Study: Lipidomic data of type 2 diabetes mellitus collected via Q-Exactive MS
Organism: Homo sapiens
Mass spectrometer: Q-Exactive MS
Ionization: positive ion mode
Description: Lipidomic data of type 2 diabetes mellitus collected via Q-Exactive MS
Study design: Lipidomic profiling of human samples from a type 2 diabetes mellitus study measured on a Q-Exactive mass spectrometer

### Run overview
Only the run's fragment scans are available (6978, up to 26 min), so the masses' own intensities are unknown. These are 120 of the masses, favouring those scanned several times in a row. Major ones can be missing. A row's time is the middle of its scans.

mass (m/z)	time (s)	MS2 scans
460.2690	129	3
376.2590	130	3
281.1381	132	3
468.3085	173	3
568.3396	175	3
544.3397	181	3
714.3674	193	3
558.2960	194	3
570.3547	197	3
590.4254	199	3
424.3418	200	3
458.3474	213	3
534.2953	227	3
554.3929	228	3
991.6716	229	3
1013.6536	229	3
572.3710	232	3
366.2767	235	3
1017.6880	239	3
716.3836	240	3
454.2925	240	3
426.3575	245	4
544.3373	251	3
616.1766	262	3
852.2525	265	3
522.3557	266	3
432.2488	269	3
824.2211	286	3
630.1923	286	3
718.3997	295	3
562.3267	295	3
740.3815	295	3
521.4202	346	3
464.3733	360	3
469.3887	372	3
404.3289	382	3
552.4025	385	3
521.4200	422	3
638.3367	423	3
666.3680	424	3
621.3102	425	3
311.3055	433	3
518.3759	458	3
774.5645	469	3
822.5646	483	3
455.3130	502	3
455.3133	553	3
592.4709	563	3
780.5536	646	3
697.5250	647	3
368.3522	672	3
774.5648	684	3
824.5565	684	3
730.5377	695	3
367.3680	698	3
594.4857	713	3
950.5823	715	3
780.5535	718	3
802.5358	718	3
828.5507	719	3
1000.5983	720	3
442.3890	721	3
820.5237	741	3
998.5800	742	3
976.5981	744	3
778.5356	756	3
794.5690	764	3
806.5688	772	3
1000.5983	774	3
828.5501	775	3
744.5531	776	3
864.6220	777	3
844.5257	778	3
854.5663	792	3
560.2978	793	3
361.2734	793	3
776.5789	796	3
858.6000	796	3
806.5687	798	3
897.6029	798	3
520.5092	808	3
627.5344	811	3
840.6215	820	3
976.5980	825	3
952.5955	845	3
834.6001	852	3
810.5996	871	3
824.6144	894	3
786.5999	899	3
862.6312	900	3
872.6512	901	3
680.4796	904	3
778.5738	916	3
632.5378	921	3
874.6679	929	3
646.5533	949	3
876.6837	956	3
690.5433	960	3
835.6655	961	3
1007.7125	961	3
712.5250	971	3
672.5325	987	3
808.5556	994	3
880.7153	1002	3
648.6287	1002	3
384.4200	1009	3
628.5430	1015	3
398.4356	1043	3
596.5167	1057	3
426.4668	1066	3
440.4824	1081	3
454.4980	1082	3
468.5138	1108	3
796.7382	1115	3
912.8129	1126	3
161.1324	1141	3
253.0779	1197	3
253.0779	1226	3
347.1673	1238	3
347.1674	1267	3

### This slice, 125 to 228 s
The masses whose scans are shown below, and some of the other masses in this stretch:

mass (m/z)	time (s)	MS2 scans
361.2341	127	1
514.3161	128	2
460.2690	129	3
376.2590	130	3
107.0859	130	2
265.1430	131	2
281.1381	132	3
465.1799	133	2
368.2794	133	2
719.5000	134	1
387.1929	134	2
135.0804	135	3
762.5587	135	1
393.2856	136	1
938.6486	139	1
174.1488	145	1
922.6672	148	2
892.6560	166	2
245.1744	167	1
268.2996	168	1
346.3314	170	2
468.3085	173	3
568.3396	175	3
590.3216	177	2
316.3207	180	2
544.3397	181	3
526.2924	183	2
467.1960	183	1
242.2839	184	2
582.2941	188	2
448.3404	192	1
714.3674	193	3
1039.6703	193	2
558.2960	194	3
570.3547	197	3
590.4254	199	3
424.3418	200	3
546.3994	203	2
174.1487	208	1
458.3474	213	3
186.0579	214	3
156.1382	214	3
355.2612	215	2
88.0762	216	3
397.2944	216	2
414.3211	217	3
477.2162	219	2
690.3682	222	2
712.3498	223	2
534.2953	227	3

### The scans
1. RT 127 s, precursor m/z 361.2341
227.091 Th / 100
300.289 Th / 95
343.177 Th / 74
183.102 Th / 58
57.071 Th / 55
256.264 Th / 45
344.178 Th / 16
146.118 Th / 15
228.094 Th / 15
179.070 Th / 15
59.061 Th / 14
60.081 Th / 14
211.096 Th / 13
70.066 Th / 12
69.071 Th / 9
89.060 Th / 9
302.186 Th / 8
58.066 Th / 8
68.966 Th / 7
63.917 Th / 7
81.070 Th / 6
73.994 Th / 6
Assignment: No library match. No confident formula. By mass alone: 146.118 C7H16NO2+, 89.060 C4H9O2+, 81.070 C6H9+, 70.066 C4H8N+, 69.071 C5H9+, 60.081 C3H10N+.

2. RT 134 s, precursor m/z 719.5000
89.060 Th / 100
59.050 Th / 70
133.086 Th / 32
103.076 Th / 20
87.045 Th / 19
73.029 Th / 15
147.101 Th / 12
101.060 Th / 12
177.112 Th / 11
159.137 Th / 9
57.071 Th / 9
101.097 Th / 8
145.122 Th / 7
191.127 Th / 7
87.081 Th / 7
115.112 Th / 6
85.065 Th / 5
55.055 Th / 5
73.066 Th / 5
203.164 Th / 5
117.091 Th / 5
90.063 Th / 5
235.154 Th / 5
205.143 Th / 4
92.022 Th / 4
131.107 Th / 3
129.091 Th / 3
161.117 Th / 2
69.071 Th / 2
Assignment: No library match. No confident formula. By mass alone: 145.122 C8H17O2+, 133.086 C6H13O3+, 115.112 C7H15O+, 103.076 C5H11O2+, 101.097 C6H13O+, 101.060 C5H9O2+, 89.060 C4H9O2+, 87.081 C5H11O+, 87.045 C4H7O2+, 85.065 C5H9O+, 73.066 C4H9O+, 73.029 C3H5O2+, 57.071 C4H9+. Often a marker: 133.086 (polyethylene glycol unit), 89.060 (polyethylene glycol unit); isomers are possible.

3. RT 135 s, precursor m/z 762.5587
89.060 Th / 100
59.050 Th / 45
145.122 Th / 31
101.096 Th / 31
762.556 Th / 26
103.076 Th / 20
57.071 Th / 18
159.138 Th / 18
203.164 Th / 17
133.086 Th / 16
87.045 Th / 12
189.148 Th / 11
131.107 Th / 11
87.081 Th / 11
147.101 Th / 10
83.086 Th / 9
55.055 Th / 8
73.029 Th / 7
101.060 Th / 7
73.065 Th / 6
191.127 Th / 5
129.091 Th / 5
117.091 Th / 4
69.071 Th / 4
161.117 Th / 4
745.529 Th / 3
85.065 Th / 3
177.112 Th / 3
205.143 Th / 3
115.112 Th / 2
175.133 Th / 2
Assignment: Tentative composition C37H80NO14+. Class: Organooxygen compounds.
Peaks:
- 55.055 C4H7+
- 57.071 C4H9+
- 59.050 C3H7O+
- 73.029 C3H5O2+
- 73.065 C4H9O+
- 83.086 C6H11+
- 87.045 C4H7O2+
- 87.081 C5H11O+
- 89.060 C4H9O2+
- 101.060 C5H9O2+
- 101.096 C6H13O+
- 103.076 C5H11O2+
- 129.091 C7H13O2+
- 131.107 C7H15O2+
- 133.086 C6H13O3+
- 145.122 C8H17O2+
- 147.101 C7H15O3+
- 159.138 C9H19O2+
- 189.148 C10H21O3+
- 191.127 C9H19O4+
- 203.164 C11H23O3+
- 762.556 C37H80NO14+ (precursor)

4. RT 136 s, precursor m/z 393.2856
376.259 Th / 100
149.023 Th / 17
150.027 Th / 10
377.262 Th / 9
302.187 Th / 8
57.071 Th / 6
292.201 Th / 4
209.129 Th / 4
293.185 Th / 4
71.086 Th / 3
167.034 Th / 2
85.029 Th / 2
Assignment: Tentative composition C21H37N4O3+.

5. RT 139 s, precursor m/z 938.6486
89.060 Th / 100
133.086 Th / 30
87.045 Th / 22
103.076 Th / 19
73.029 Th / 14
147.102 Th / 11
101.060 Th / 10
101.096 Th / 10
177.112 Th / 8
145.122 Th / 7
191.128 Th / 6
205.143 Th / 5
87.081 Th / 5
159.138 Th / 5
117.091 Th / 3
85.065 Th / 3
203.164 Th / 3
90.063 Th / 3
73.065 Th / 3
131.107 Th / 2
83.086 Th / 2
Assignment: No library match. No confident formula. By mass alone: 147.102 C7H15O3+, 145.122 C8H17O2+, 133.086 C6H13O3+, 103.076 C5H11O2+, 101.096 C6H13O+, 101.060 C5H9O2+, 89.060 C4H9O2+, 87.081 C5H11O+, 87.045 C4H7O2+, 73.029 C3H5O2+. Often a marker: 133.086 (polyethylene glycol unit), 89.060 (polyethylene glycol unit); isomers are possible.

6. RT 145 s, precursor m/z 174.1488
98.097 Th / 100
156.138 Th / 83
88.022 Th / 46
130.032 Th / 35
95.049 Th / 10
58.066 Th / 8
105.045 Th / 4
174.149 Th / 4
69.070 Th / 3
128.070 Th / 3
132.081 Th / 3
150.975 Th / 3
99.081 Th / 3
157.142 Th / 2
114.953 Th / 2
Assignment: Composition C9H20NO2+; not identified further.
Peaks:
- 58.066 C3H8N+
- 95.049 C6H7O+
- 98.097 C6H12N+ (loss of C3H8O2)
- 156.138 C9H18NO+ (loss of H2O)
- 174.149 C9H20NO2+ (precursor)

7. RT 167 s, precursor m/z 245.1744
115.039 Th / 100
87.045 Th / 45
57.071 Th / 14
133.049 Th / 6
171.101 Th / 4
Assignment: Likely formula C13H24O4 ([M+H]+, ion C13H25O4+). Class: Fatty Acyls.
Peaks:
- 57.071 C4H9+
- 87.045 C4H7O2+
- 115.039 C5H7O3+
- 133.049 C5H9O4+
- 171.101 C9H15O3+ (loss of C4H10O)

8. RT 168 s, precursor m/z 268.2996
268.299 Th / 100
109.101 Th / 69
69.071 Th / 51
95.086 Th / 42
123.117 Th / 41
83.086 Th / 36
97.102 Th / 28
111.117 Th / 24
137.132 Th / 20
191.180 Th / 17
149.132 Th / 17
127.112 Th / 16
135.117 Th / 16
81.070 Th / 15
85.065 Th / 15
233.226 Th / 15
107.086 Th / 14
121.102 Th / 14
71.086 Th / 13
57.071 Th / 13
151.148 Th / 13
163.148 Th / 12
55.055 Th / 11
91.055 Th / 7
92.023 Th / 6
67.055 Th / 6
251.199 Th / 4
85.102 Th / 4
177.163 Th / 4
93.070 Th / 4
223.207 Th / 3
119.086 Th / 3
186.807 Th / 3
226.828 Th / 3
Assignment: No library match. Formula candidates: C18H38N+, score 0.87. Under C18H38N+: fragments: 137.132 C10H17+, 123.117 C9H15+, 111.117 C8H15+, 109.101 C8H13+, 97.102 C7H13+, 95.086 C7H11+, 85.102 C6H13+, 83.086 C6H11+, 81.070 C6H9+, 71.086 C5H11+, 69.071 C5H9+, 67.055 C5H7+, 57.071 C4H9+, 55.055 C4H7+.

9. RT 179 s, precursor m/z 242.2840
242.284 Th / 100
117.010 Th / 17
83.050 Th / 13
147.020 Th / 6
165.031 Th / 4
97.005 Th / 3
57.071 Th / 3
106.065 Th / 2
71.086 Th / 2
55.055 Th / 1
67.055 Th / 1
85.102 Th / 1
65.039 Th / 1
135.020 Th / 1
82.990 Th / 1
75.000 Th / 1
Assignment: Tentative composition C16H36N+. The call may need more than this one scan.

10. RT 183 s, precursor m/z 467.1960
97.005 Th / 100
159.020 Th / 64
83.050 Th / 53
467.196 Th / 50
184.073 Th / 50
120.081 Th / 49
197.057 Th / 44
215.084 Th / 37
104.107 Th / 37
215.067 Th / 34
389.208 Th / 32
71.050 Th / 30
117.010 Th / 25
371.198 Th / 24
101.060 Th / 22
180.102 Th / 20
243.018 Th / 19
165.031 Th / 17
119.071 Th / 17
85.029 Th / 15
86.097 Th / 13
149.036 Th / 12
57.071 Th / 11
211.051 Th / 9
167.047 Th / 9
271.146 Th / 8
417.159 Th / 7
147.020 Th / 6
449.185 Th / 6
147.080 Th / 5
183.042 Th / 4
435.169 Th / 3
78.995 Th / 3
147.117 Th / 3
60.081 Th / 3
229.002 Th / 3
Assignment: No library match. No confident formula. By mass alone: 120.081 C8H10N+, 119.071 C5H11O3+, 104.107 C5H14NO+, 101.060 C5H9O2+, 86.097 C5H12N+, 85.029 C4H5O2+, 83.050 C5H7O+, 71.050 C4H7O+. Often a marker: 120.081 (phenylalanine immonium), 104.107 (choline); isomers are possible.

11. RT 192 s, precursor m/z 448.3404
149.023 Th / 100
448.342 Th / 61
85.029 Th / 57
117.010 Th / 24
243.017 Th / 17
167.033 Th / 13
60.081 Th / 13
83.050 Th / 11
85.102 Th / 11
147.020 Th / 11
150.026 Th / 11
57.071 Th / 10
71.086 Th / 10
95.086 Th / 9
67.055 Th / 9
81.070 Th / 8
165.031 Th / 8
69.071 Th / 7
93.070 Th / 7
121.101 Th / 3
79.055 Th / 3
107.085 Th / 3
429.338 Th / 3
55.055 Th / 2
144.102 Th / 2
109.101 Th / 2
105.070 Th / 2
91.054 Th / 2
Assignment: Tentative composition C27H46NO4+.
Peaks:
- 57.071 C4H9+
- 60.081 C3H10N+
- 67.055 C5H7+
- 69.071 C5H9+
- 71.086 C5H11+
- 81.070 C6H9+
- 83.050 C5H7O+
- 85.029 C4H5O2+
- 85.102 C6H13+
- 93.070 C7H9+
- 95.086 C7H11+
- 149.023 C8H5O3+
- 448.342 C27H46NO4+ (precursor)

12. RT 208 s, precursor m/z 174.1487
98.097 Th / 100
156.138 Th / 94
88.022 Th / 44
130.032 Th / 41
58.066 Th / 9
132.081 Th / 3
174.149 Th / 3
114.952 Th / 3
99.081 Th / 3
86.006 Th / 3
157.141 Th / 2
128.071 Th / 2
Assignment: Composition C9H20NO2+; not identified further.
Peaks:
- 58.066 C3H8N+
- 98.097 C6H12N+ (loss of C3H8O2)
- 156.138 C9H18NO+ (loss of H2O)
- 174.149 C9H20NO2+ (precursor)

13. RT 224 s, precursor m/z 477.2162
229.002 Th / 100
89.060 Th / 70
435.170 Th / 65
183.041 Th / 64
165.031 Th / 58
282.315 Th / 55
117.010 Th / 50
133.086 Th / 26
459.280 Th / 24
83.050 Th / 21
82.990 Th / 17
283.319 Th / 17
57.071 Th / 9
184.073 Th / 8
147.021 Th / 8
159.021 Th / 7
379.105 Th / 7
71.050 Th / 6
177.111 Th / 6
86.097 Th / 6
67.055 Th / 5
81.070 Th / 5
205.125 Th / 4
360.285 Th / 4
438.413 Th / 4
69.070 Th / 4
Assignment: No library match. No confident formula. Neutral losses: C3H6 to 435.170. By mass alone: 133.086 C6H13O3+, 89.060 C4H9O2+, 86.097 C5H12N+, 83.050 C5H7O+, 71.050 C4H7O+. Often a marker: 133.086 (polyethylene glycol unit), 89.060 (polyethylene glycol unit); isomers are possible.

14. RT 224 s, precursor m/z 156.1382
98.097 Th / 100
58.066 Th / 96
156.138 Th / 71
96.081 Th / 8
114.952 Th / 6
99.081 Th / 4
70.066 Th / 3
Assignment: Tentatively Triacetonamine, CC1(C)CC(=O)CC(C)(C)N1 (C9H17NO, [M+H]+).
Peaks:
- 58.066 C3H8N+ (loss of C6H10O)
- 96.081 C6H10N+ (loss of C3H8O)
- 98.097 C6H12N+ (loss of C3H6O)
- 156.138 C9H18NO+ (precursor)
Candidates for C9H17NO [M+H]+, with the chance of each:
- Triacetonamine, CC1(C)CC(=O)CC(C)(C)N1: 0.66
- something else: 0.34

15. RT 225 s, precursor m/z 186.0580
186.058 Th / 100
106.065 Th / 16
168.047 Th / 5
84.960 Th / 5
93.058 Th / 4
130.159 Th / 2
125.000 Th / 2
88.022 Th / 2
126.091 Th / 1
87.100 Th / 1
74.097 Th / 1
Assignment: Tentative composition C8H12NO2S+.
Peaks:
- 88.022 C3H6NS+ (loss of C5H6O2)
- 93.058 C6H7N+•
- 106.065 C7H8N+ (loss of CH4O2S)
- 126.091 C7H12NO+ (loss of COS)
- 186.058 C8H12NO2S+ (precursor)

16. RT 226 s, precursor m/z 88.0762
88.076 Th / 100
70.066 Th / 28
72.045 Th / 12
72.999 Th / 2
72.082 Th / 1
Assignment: Likely formula C4H9NO ([M+H]+, ion C4H10NO+).
Peaks:
- 70.066 C4H8N+ (loss of H2O)
- 72.045 C3H6NO+ (loss of CH4)
- 88.076 C4H10NO+ (precursor)

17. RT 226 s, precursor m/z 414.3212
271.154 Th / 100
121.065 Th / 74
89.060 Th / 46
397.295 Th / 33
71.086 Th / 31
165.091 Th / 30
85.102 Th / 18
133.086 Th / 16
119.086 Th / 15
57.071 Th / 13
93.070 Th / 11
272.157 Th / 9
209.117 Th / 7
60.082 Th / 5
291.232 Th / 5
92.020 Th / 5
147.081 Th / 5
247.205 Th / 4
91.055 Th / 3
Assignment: Composition C23H44NO5+; not identified further.
Peaks:
- 57.071 C4H9+
- 71.086 C5H11+
- 85.102 C6H13+
- 93.070 C7H9+
- 119.086 C9H11+
- 121.065 C8H9O+
- 147.081 C10H11O+
- 165.091 C10H13O2+
- 209.117 C12H17O3+
- 397.295 C23H41O5+ (loss of NH3)

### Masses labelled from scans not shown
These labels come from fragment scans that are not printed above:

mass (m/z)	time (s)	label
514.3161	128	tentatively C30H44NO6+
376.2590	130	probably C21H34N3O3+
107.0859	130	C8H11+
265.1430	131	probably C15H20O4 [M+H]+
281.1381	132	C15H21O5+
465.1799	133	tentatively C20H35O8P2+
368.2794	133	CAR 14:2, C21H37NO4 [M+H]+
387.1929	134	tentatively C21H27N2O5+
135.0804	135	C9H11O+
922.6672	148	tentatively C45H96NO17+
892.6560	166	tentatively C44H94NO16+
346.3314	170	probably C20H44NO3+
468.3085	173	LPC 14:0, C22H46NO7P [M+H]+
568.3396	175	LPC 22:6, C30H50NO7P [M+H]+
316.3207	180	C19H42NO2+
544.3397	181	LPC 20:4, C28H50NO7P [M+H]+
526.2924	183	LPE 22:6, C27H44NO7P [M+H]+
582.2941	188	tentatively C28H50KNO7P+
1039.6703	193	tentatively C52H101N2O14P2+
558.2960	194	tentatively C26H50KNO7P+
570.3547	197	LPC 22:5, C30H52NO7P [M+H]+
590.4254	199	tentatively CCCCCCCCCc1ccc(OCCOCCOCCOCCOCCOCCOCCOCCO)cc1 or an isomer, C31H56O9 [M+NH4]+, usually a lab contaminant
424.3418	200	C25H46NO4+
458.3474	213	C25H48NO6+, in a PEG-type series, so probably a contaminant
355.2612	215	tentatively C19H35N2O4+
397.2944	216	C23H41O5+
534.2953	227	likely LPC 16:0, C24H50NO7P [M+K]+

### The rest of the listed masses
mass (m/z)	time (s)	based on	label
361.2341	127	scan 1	no label
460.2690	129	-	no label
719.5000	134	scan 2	no label
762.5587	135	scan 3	tentatively C37H80NO14+
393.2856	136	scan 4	tentatively C21H37N4O3+
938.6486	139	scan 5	no label
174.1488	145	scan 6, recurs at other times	C9H20NO2+ (perhaps background, or a peak's tail)
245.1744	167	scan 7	probably C13H24O4 [M+H]+
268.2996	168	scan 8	no label
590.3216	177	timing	probably [M+Na]+ of the molecule that gives 568.3396 (LPC 22:6)
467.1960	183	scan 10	no label
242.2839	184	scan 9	tentatively C16H36N+
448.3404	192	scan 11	tentatively C27H46NO4+
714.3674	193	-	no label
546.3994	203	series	likely a PEG-type polymer or detergent, one of a series with steps of C2H4O
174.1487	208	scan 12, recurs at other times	C9H20NO2+ (perhaps background, or a peak's tail)
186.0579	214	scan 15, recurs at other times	tentatively C8H12NO2S+ (perhaps background, or a peak's tail)
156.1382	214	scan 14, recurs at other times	tentatively Triacetonamine, C9H17NO [M+H]+, usually a lab contaminant (perhaps background, or a peak's tail)
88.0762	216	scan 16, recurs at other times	probably C4H9NO [M+H]+ (perhaps background, or a peak's tail)
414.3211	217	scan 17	C23H44NO5+, in a PEG-type series, so probably a contaminant
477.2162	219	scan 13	no label
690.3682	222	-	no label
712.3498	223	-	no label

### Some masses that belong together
- At 175 s, 2 masses probably come from one molecule, LPC 22:6 (C30H50NO7P): 568.3396 [M+H]+ and 590.3216 [M+Na]+.